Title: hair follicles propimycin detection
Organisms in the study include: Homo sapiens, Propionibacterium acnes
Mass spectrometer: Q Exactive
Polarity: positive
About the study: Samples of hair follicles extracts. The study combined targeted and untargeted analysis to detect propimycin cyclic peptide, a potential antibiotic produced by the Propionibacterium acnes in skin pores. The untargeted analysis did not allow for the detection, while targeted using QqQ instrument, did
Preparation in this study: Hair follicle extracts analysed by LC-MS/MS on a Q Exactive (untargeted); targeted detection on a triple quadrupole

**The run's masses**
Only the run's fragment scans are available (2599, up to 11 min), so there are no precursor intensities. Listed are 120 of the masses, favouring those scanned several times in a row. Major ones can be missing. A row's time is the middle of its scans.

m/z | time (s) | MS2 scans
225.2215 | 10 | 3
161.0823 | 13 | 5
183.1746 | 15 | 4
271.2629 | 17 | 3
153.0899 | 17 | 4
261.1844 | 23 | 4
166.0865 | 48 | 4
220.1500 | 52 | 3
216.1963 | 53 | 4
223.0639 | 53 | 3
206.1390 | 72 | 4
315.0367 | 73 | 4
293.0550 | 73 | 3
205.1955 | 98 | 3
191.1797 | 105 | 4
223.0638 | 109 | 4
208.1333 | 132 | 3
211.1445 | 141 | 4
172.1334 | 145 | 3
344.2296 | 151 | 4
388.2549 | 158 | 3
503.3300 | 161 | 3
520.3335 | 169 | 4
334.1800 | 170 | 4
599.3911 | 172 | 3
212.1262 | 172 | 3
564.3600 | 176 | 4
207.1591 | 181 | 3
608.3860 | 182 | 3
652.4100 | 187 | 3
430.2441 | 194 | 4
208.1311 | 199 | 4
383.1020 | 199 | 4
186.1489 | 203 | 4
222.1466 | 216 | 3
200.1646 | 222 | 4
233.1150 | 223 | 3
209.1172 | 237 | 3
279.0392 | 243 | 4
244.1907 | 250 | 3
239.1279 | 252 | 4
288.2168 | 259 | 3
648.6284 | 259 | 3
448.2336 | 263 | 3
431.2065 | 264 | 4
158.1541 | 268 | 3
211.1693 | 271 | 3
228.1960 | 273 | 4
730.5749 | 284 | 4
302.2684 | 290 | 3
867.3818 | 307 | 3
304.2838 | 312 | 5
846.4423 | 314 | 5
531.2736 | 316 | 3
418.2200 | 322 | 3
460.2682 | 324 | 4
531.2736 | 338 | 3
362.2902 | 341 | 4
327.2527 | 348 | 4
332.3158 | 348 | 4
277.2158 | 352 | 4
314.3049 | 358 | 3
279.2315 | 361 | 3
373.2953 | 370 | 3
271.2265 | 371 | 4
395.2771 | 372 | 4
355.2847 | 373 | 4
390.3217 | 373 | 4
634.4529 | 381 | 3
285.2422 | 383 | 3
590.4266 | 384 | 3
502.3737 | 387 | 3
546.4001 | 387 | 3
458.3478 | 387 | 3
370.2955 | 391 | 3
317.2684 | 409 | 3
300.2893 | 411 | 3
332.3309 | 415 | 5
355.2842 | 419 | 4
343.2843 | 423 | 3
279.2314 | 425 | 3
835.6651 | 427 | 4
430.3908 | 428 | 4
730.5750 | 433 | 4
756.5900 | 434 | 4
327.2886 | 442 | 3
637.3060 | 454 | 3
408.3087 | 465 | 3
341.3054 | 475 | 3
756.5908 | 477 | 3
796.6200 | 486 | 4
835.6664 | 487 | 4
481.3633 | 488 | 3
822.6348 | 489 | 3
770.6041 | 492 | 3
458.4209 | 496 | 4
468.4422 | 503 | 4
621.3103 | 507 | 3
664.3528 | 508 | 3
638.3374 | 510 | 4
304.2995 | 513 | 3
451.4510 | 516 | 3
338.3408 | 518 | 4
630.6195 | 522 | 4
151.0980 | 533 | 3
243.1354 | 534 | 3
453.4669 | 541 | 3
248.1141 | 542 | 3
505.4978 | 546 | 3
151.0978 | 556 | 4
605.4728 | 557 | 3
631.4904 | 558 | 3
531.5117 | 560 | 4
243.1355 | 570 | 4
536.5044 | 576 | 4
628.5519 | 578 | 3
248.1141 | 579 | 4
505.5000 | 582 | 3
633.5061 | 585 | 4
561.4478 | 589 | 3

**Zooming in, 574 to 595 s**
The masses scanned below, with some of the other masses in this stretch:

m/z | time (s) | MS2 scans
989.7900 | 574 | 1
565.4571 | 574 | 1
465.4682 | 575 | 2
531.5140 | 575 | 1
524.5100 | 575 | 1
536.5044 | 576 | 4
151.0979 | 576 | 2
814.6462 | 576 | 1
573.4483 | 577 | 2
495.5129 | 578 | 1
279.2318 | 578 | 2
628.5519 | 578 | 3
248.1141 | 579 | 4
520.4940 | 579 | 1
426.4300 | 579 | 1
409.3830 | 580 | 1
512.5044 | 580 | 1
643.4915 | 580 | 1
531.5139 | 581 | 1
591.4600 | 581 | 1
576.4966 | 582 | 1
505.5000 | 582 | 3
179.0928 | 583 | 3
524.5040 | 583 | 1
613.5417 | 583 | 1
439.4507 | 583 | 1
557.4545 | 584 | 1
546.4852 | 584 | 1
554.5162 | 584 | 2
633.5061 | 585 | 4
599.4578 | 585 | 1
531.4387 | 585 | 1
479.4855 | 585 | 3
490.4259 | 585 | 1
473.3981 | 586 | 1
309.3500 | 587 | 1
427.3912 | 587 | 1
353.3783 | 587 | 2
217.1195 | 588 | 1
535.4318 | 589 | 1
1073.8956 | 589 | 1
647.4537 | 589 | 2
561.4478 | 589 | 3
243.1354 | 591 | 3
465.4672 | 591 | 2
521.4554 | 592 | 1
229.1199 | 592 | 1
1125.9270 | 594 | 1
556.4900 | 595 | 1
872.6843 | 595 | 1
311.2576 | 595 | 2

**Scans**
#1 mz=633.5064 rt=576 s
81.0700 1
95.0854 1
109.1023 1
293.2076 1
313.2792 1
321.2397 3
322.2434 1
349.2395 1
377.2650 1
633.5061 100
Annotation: Ion C37H70NaO6+, likely [M+Na]+ of C37H70O6; structure open. Class: Glycerolipids.
Fragment ions: 81.0700: C6H9+; 95.0854: C7H11+; 293.2076: C16H30NaO3+; 321.2397: C18H34NaO3+; 377.2650: C21H38NaO4+; 633.5061: C37H70NaO6+ (precursor)

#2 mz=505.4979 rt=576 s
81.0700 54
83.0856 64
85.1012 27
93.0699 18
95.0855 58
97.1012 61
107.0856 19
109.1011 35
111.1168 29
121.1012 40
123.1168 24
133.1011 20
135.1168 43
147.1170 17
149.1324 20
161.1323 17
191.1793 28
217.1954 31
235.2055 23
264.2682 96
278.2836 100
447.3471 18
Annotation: Ion C34H65O2+, likely [M+H]+ of C34H64O2; structure open. Class: Fatty Acyls.
Fragment ions: 81.0700: C6H9+; 83.0856: C6H11+; 85.1012: C6H13+; 93.0699: C7H9+; 95.0855: C7H11+; 97.1012: C7H13+; 107.0856: C8H11+; 109.1011: C8H13+; 111.1168: C8H15+; 133.1011: C10H13+; 147.1170: C11H15+; 149.1324: C11H17+; 161.1323: C12H17+; 191.1793: C14H23+; 217.1954: C16H25+; 235.2055: C16H27O+

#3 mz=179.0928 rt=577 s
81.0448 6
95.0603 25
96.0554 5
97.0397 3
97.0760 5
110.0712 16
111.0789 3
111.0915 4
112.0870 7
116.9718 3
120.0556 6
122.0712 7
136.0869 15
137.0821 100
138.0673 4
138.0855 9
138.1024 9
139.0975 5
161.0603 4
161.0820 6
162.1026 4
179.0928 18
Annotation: Tentative composition C8H11N4O+.
Fragment ions: 81.0448: C4H5N2+ (loss of C4H6N2O); 95.0603: C5H7N2+ (loss of C3H4N2O); 96.0554: C4H6N3+ (loss of C4H5NO); 97.0760: C5H9N2+ (loss of C3H2N2O); 110.0712: C5H8N3+ (loss of C3H3NO); 112.0870: C5H10N3+ (loss of C3HNO); 120.0556: C6H6N3+ (loss of C2H5NO); 122.0712: C6H8N3+ (loss of C2H3NO); 136.0869: C7H10N3+ (loss of HNCO); 137.0821: C6H9N4+ (loss of C2H2O); 161.0820: C8H9N4+ (loss of H2O); 179.0928: C8H11N4O+ (precursor)

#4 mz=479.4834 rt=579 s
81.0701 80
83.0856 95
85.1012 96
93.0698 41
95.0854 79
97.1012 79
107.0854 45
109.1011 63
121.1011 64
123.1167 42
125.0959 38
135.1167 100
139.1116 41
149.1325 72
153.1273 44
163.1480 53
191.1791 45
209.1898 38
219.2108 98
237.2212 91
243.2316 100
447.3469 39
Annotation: Ion C32H63O2+, likely [M+H]+ of C32H62O2; structure open. Class: Fatty Acyls.
Fragment ions: 81.0701: C6H9+; 83.0856: C6H11+; 85.1012: C6H13+; 93.0698: C7H9+; 95.0854: C7H11+; 97.1012: C7H13+; 107.0854: C8H11+; 109.1011: C8H13+; 125.0959: C8H13O+; 139.1116: C9H15O+; 149.1325: C11H17+; 153.1273: C10H17O+; 163.1480: C12H19+; 191.1791: C14H23+; 209.1898: C14H25O+; 219.2108: C16H27+; 237.2212: C16H29O+; 243.2316: C15H31O2+

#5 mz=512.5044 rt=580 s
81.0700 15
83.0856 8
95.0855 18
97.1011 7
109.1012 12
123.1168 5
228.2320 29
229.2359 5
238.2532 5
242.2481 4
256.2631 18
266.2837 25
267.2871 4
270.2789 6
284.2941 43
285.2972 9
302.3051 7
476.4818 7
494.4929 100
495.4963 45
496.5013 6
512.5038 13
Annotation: Tentatively the lipid Cer 32:0;O2 (C32H65NO3, [M+H]+).
Fragment ions: 81.0700: C6H9+; 83.0856: C6H11+; 95.0855: C7H11+; 97.1011: C7H13+; 109.1012: C8H13+; 228.2320: C14H30NO+; 238.2532: C16H32N+; 242.2481: C15H32NO+; 256.2631: C16H34NO+; 266.2837: C18H36N+; 270.2789: C17H36NO+; 284.2941: C18H38NO+; 302.3051: C18H40NO2+; 476.4818: C32H62NO+ (loss of 2 H2O); 494.4929: C32H64NO2+ (loss of H2O); 512.5038: C32H66NO3+ (precursor)

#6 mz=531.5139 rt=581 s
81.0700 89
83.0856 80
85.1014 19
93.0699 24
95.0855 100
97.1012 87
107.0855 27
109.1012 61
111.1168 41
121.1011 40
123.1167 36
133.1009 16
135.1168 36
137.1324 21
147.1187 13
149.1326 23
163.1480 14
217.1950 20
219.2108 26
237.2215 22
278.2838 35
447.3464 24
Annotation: Formula candidates: C36H67O2+, score 0.61. Assuming C36H67O2+: fragment formulas: 237.2215 C16H29O+, 219.2108 C16H27+, 217.1950 C16H25+, 163.1480 C12H19+, 149.1326 C11H17+, 137.1324 C10H17+, 133.1009 C10H13+, 111.1168 C8H15+, 109.1012 C8H13+, 107.0855 C8H11+, 97.1012 C7H13+, 95.0855 C7H11+, 93.0699 C7H9+, 85.1014 C6H13+, 83.0856 C6H11+, 81.0700 C6H9+. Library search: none.

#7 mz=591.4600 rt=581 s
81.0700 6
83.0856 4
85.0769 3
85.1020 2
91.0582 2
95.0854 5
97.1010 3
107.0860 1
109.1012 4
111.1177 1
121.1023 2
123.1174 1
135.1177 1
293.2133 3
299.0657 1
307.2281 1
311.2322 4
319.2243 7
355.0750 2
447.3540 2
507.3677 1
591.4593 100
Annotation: Tentative composition C34H64NaO6+.
Fragment ions: 81.0700: C6H9+; 83.0856: C6H11+; 85.1020: C6H13+; 95.0854: C7H11+; 97.1010: C7H13+; 107.0860: C8H11+; 109.1012: C8H13+; 111.1177: C8H15+; 307.2281: C19H31O3+; 319.2243: C18H32NaO3+; 507.3677: C28H52NaO6+ (loss of C6H12); 591.4593: C34H64NaO6+ (precursor)

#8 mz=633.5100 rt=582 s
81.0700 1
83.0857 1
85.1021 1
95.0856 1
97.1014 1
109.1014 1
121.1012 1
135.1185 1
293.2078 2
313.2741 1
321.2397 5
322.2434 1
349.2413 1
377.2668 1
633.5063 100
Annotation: Ion C37H70NaO6+, likely [M+Na]+ of C37H70O6; structure open. Class: Glycerolipids.
Fragment ions: 81.0700: C6H9+; 83.0857: C6H11+; 85.1021: C6H13+; 95.0856: C7H11+; 97.1014: C7H13+; 109.1014: C8H13+; 293.2078: C16H30NaO3+; 313.2741: C19H37O3+; 321.2397: C18H34NaO3+; 377.2668: C21H38NaO4+; 633.5063: C37H70NaO6+ (precursor)

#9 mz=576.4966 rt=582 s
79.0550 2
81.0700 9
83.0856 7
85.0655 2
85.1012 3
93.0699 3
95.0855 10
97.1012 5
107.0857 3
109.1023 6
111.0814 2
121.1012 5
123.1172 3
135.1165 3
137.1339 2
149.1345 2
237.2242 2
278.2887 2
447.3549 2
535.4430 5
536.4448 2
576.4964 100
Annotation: Tentative composition C36H66NO4+. Another ion of the same compound would help confirm this.
Fragment ions: 79.0550: C6H7+; 81.0700: C6H9+; 83.0856: C6H11+; 85.0655: C5H9O+; 85.1012: C6H13+; 93.0699: C7H9+; 95.0855: C7H11+; 97.1012: C7H13+; 107.0857: C8H11+; 111.0814: C7H11O+; 576.4964: C36H66NO4+ (precursor)

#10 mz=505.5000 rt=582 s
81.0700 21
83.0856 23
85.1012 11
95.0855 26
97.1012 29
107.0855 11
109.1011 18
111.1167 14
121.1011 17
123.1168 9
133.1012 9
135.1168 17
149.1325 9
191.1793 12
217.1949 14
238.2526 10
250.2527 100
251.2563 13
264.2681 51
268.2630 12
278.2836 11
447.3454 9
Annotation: Ion C34H65O2+, likely [M+H]+ of C34H64O2; structure open. Class: Fatty Acyls.
Fragment ions: 81.0700: C6H9+; 83.0856: C6H11+; 85.1012: C6H13+; 95.0855: C7H11+; 97.1012: C7H13+; 107.0855: C8H11+; 109.1011: C8H13+; 111.1167: C8H15+; 133.1012: C10H13+; 149.1325: C11H17+; 191.1793: C14H23+; 217.1949: C16H25+

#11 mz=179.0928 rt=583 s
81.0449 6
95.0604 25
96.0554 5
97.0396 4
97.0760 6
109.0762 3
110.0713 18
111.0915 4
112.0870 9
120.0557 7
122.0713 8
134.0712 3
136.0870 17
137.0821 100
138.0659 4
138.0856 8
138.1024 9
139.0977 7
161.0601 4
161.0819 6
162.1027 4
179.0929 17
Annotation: Ion C8H11N4O+, likely [M+H]+ of C8H10N4O; structure open.
Fragment ions: 81.0449: C4H5N2+ (loss of C4H6N2O); 95.0604: C5H7N2+ (loss of C3H4N2O); 96.0554: C4H6N3+ (loss of C4H5NO); 97.0760: C5H9N2+ (loss of C3H2N2O); 110.0713: C5H8N3+ (loss of C3H3NO); 112.0870: C5H10N3+ (loss of C3HNO); 120.0557: C6H6N3+ (loss of C2H5NO); 122.0713: C6H8N3+ (loss of C2H3NO); 136.0870: C7H10N3+ (loss of HNCO); 137.0821: C6H9N4+ (loss of C2H2O); 138.0659: C6H8N3O+ (loss of C2H3N); 161.0819: C8H9N4+ (loss of H2O); 179.0929: C8H11N4O+ (precursor)

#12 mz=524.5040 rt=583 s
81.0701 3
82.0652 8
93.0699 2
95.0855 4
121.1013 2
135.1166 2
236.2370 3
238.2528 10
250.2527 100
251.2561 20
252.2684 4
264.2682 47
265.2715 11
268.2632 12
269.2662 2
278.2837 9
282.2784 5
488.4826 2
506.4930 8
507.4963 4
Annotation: Level 3: Cer 33:1;O2 | C33H65NO3 | [M+H]+.
Fragment ions: 82.0652: C5H8N+; 238.2528: C16H32N+; 250.2527: C17H32N+; 264.2682: C18H34N+; 268.2632: C17H34NO+; 278.2837: C19H36N+; 282.2784: C18H36NO+; 506.4930: C33H64NO2+ (loss of H2O)

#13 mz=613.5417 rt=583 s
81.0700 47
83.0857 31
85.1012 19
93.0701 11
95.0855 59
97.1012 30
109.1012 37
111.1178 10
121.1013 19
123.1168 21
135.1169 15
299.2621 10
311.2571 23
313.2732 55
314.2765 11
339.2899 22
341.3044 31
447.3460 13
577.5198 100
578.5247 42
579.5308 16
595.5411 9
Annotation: [M+H]+ of C37H72O6; a weak lead is CCCCCCCCCCCCCCCC(=O)OC(CCCCCCCCCCC)CCCCCC(=O)OCC(O)CO or something close to it.
Fragment ions: 81.0700: C6H9+; 83.0857: C6H11+; 85.1012: C6H13+; 93.0701: C7H9+; 95.0855: C7H11+; 97.1012: C7H13+; 109.1012: C8H13+; 111.1178: C8H15+; 311.2571: C19H35O3+; 313.2732: C19H37O3+; 339.2899: C21H39O3+; 341.3044: C21H41O3+; 577.5198: C37H69O4+ (loss of 2 H2O)

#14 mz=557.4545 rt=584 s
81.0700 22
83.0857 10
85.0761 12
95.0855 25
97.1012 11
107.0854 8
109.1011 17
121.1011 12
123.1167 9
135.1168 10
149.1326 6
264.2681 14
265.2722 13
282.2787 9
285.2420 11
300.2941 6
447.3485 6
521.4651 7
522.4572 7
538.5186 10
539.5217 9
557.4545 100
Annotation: Small ions: 149.1326 C11H17+, 109.1011 C8H13+, 107.0854 C8H11+, 97.1012 C7H13+, 95.0855 C7H11+, 85.0761 C4H9N2+, 83.0857 C6H11+, 81.0700 C6H9+. No formula scored well. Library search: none.

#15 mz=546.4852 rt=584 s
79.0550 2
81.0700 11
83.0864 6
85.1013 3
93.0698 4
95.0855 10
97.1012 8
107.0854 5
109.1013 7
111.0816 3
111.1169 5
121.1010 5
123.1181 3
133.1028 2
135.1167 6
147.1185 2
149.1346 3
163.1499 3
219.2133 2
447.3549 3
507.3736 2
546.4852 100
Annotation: Elutes with scan 12, and the two masses fit one molecule, C33H65NO3, as [M+H]+ there and [M+Na]+ here. Probably Cer 33:1;O2, C33H65NO3, as [M+Na]+. Another ion of the same compound would help confirm this.
Fragment ions: 79.0550: C6H7+; 81.0700: C6H9+; 83.0864: C6H11+; 85.1013: C6H13+; 93.0698: C7H9+; 95.0855: C7H11+; 97.1012: C7H13+; 107.0854: C8H11+; 109.1013: C8H13+; 111.1169: C8H15+; 546.4852: C33H65NNaO3+ (precursor)

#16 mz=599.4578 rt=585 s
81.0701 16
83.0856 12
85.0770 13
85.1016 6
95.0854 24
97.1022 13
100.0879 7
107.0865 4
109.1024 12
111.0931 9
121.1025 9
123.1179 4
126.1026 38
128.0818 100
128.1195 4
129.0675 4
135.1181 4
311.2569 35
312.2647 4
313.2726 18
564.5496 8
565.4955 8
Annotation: Small ions: 95.0854 C7H11+, 85.1016 C6H13+, 85.0770 C4H9N2+, 83.0856 C6H11+, 81.0701 C6H9+. No formula scored well. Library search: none.

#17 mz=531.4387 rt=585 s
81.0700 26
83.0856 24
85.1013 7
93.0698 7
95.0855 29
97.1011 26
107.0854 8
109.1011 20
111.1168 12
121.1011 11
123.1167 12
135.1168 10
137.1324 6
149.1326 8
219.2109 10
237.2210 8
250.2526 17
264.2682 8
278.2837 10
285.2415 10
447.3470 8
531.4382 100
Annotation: Small ions: 149.1326 C11H17+, 137.1324 C10H17+, 111.1168 C8H15+, 109.1011 C8H13+, 107.0854 C8H11+, 97.1011 C7H13+, 95.0855 C7H11+, 93.0698 C7H9+, 85.1013 C6H13+, 83.0856 C6H11+, 81.0700 C6H9+. Formula candidates: C29H59N2O6+, score 0.14. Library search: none.

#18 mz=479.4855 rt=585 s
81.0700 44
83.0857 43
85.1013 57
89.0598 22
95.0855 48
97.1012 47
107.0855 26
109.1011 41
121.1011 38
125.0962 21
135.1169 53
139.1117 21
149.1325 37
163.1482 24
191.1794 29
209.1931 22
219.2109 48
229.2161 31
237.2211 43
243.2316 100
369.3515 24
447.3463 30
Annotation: Tentative composition C32H63O2+. This scan alone may not settle the call.
Fragment ions: 81.0700: C6H9+; 83.0857: C6H11+; 85.1013: C6H13+; 95.0855: C7H11+; 97.1012: C7H13+; 107.0855: C8H11+; 109.1011: C8H13+; 125.0962: C8H13O+; 139.1117: C9H15O+; 149.1325: C11H17+; 163.1482: C12H19+; 191.1794: C14H23+; 219.2109: C16H27+; 229.2161: C14H29O2+; 237.2211: C16H29O+; 243.2316: C15H31O2+
Ranked candidates for C32H62O2 [M+H]+: 1-O-hexadecyl (9Z)-hexadecenoate, CCCCCCC=CCCCCCCCC(=O)OCCCCCCCCCCCCCCCC, p=0.22; 13-methylpentadecyl (Z)-hexadec-9-enoate, CCCCCCC=CCCCCCCCC(=O)OCCCCCCCCCCCCC(C)CC, p=0.03; other, p=0.75

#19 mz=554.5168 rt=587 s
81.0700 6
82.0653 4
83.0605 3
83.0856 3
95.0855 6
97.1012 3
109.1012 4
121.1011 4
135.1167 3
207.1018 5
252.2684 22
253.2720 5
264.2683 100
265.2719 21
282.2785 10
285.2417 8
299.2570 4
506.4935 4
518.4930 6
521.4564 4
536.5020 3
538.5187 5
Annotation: Tentatively the lipid Cer 34:1;O3 (C34H67NO4, [M+H]+).
Fragment ions: 81.0700: C6H9+; 95.0855: C7H11+; 109.1012: C8H13+; 252.2684: C17H34N+; 264.2683: C18H34N+; 282.2785: C18H36NO+; 285.2417: C17H33O3+; 518.4930: C34H64NO2+ (loss of 2 H2O)

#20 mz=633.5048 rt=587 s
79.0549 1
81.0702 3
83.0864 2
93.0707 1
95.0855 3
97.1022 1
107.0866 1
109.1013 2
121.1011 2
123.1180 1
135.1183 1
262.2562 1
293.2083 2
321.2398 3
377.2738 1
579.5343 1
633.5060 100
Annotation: Ion C37H70NaO6+, likely [M+Na]+ of C37H70O6; structure open. Class: Glycerolipids. This scan alone may not settle the call.
Fragment ions: 79.0549: C6H7+; 81.0702: C6H9+; 83.0864: C6H11+; 93.0707: C7H9+; 95.0855: C7H11+; 109.1013: C8H13+; 293.2083: C16H30NaO3+; 321.2398: C18H34NaO3+; 633.5060: C37H70NaO6+ (precursor)

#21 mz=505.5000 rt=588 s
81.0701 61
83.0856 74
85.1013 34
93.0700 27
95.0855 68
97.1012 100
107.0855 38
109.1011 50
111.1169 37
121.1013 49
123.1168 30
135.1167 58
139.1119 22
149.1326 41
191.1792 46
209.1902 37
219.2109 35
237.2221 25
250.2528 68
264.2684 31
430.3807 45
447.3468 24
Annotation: Ion C34H65O2+, likely [M+H]+ of C34H64O2; structure open. Class: Fatty Acyls.
Fragment ions: 81.0701: C6H9+; 83.0856: C6H11+; 85.1013: C6H13+; 93.0700: C7H9+; 95.0855: C7H11+; 97.1012: C7H13+; 107.0855: C8H11+; 109.1011: C8H13+; 111.1169: C8H15+; 139.1119: C9H15O+; 149.1326: C11H17+; 191.1792: C14H23+; 209.1902: C14H25O+; 219.2109: C16H27+; 237.2221: C16H29O+

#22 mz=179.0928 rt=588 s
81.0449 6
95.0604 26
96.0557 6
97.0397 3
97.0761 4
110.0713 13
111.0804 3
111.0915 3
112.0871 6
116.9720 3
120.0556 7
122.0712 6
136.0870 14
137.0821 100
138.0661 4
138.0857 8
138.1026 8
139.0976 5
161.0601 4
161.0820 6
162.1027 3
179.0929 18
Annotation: Ion C8H11N4O+, likely [M+H]+ of C8H10N4O; structure open.
Fragment ions: 81.0449: C4H5N2+ (loss of C4H6N2O); 95.0604: C5H7N2+ (loss of C3H4N2O); 96.0557: C4H6N3+ (loss of C4H5NO); 97.0761: C5H9N2+ (loss of C3H2N2O); 110.0713: C5H8N3+ (loss of C3H3NO); 112.0871: C5H10N3+ (loss of C3HNO); 120.0556: C6H6N3+ (loss of C2H5NO); 122.0712: C6H8N3+ (loss of C2H3NO); 136.0870: C7H10N3+ (loss of HNCO); 137.0821: C6H9N4+ (loss of C2H2O); 138.0661: C6H8N3O+ (loss of C2H3N); 161.0820: C8H9N4+ (loss of H2O); 179.0929: C8H11N4O+ (precursor)

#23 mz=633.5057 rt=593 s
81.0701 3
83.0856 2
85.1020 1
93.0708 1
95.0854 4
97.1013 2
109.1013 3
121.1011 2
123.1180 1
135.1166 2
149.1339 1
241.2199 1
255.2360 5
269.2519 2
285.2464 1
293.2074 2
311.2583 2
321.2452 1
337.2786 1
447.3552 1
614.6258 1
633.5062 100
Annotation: The ion is C37H70NaO6+. Class: Glycerolipids. Another ion of the same compound would help confirm this.
Fragment ions: 81.0701: C6H9+; 83.0856: C6H11+; 85.1020: C6H13+; 93.0708: C7H9+; 95.0854: C7H11+; 97.1013: C7H13+; 109.1013: C8H13+; 293.2074: C16H30NaO3+; 311.2583: C19H35O3+; 633.5062: C37H70NaO6+ (precursor)

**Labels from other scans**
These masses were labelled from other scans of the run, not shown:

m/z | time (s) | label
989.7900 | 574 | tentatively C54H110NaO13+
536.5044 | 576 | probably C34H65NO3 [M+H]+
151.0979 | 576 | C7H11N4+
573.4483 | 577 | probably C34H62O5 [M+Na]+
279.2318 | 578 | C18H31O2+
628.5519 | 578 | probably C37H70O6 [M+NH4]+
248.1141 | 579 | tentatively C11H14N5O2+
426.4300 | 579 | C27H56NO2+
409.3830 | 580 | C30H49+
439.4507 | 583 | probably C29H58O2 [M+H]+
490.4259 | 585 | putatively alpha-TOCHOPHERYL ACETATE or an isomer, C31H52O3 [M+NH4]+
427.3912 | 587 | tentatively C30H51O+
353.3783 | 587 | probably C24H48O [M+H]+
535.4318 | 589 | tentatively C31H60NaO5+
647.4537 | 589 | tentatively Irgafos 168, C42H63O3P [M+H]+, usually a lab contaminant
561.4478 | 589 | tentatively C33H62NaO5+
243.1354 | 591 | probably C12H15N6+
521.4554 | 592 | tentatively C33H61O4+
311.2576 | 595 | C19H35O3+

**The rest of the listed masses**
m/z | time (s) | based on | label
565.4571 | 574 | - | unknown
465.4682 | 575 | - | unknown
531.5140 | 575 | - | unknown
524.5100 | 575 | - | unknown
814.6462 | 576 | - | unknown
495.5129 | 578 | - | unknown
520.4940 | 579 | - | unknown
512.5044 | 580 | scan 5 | tentatively Cer 32:0;O2, C32H65NO3 [M+H]+
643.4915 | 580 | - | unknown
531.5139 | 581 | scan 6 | unknown
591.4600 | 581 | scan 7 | tentatively C34H64NaO6+
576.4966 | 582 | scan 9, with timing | tentatively C36H66NO4+, though it may just be [M+Na]+ of the molecule that gives 554.5162 (tentatively Cer 34:1;O3)
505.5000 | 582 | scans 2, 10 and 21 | probably C34H64O2 [M+H]+
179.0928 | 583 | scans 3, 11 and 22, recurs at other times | probably C8H10N4O [M+H]+ (perhaps background, or a peak's tail)
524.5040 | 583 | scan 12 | Cer 33:1;O2, C33H65NO3 [M+H]+
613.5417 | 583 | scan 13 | tentatively CCCCCCCCCCCCCCCC(=O)OC(CCCCCCCCCCC)CCCCCC(=O)OCC(O)CO or an isomer, C37H72O6 [M+H]+
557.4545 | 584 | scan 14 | unknown
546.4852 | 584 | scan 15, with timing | probably [M+Na]+ of the molecule that gives 524.5040 (Cer 33:1;O2)
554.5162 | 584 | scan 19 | tentatively Cer 34:1;O3, C34H67NO4 [M+H]+
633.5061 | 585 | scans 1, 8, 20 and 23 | probably C37H70O6 [M+Na]+
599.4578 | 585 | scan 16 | unknown
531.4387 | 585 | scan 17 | unknown
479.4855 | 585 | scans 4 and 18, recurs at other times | probably C32H62O2 [M+H]+ (perhaps background, or a peak's tail)
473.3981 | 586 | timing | probably [M+H]+ of the molecule that gives 490.4259 (putatively alpha-TOCHOPHERYL ACETATE or an isomer)
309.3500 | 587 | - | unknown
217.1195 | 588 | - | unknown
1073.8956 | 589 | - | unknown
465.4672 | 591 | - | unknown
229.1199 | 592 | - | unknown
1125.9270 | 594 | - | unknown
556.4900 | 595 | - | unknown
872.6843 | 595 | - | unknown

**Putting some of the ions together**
- At 583 s, 2 masses probably come from one molecule, Cer 33:1;O2 (C33H65NO3): 524.5040 [M+H]+ and 546.4852 [M+Na]+.
- At 585 s, 2 masses probably come from one molecule, putatively alpha-TOCHOPHERYL ACETATE or an isomer (C31H52O3): 490.4259 [M+NH4]+ and 473.3981 [M+H]+.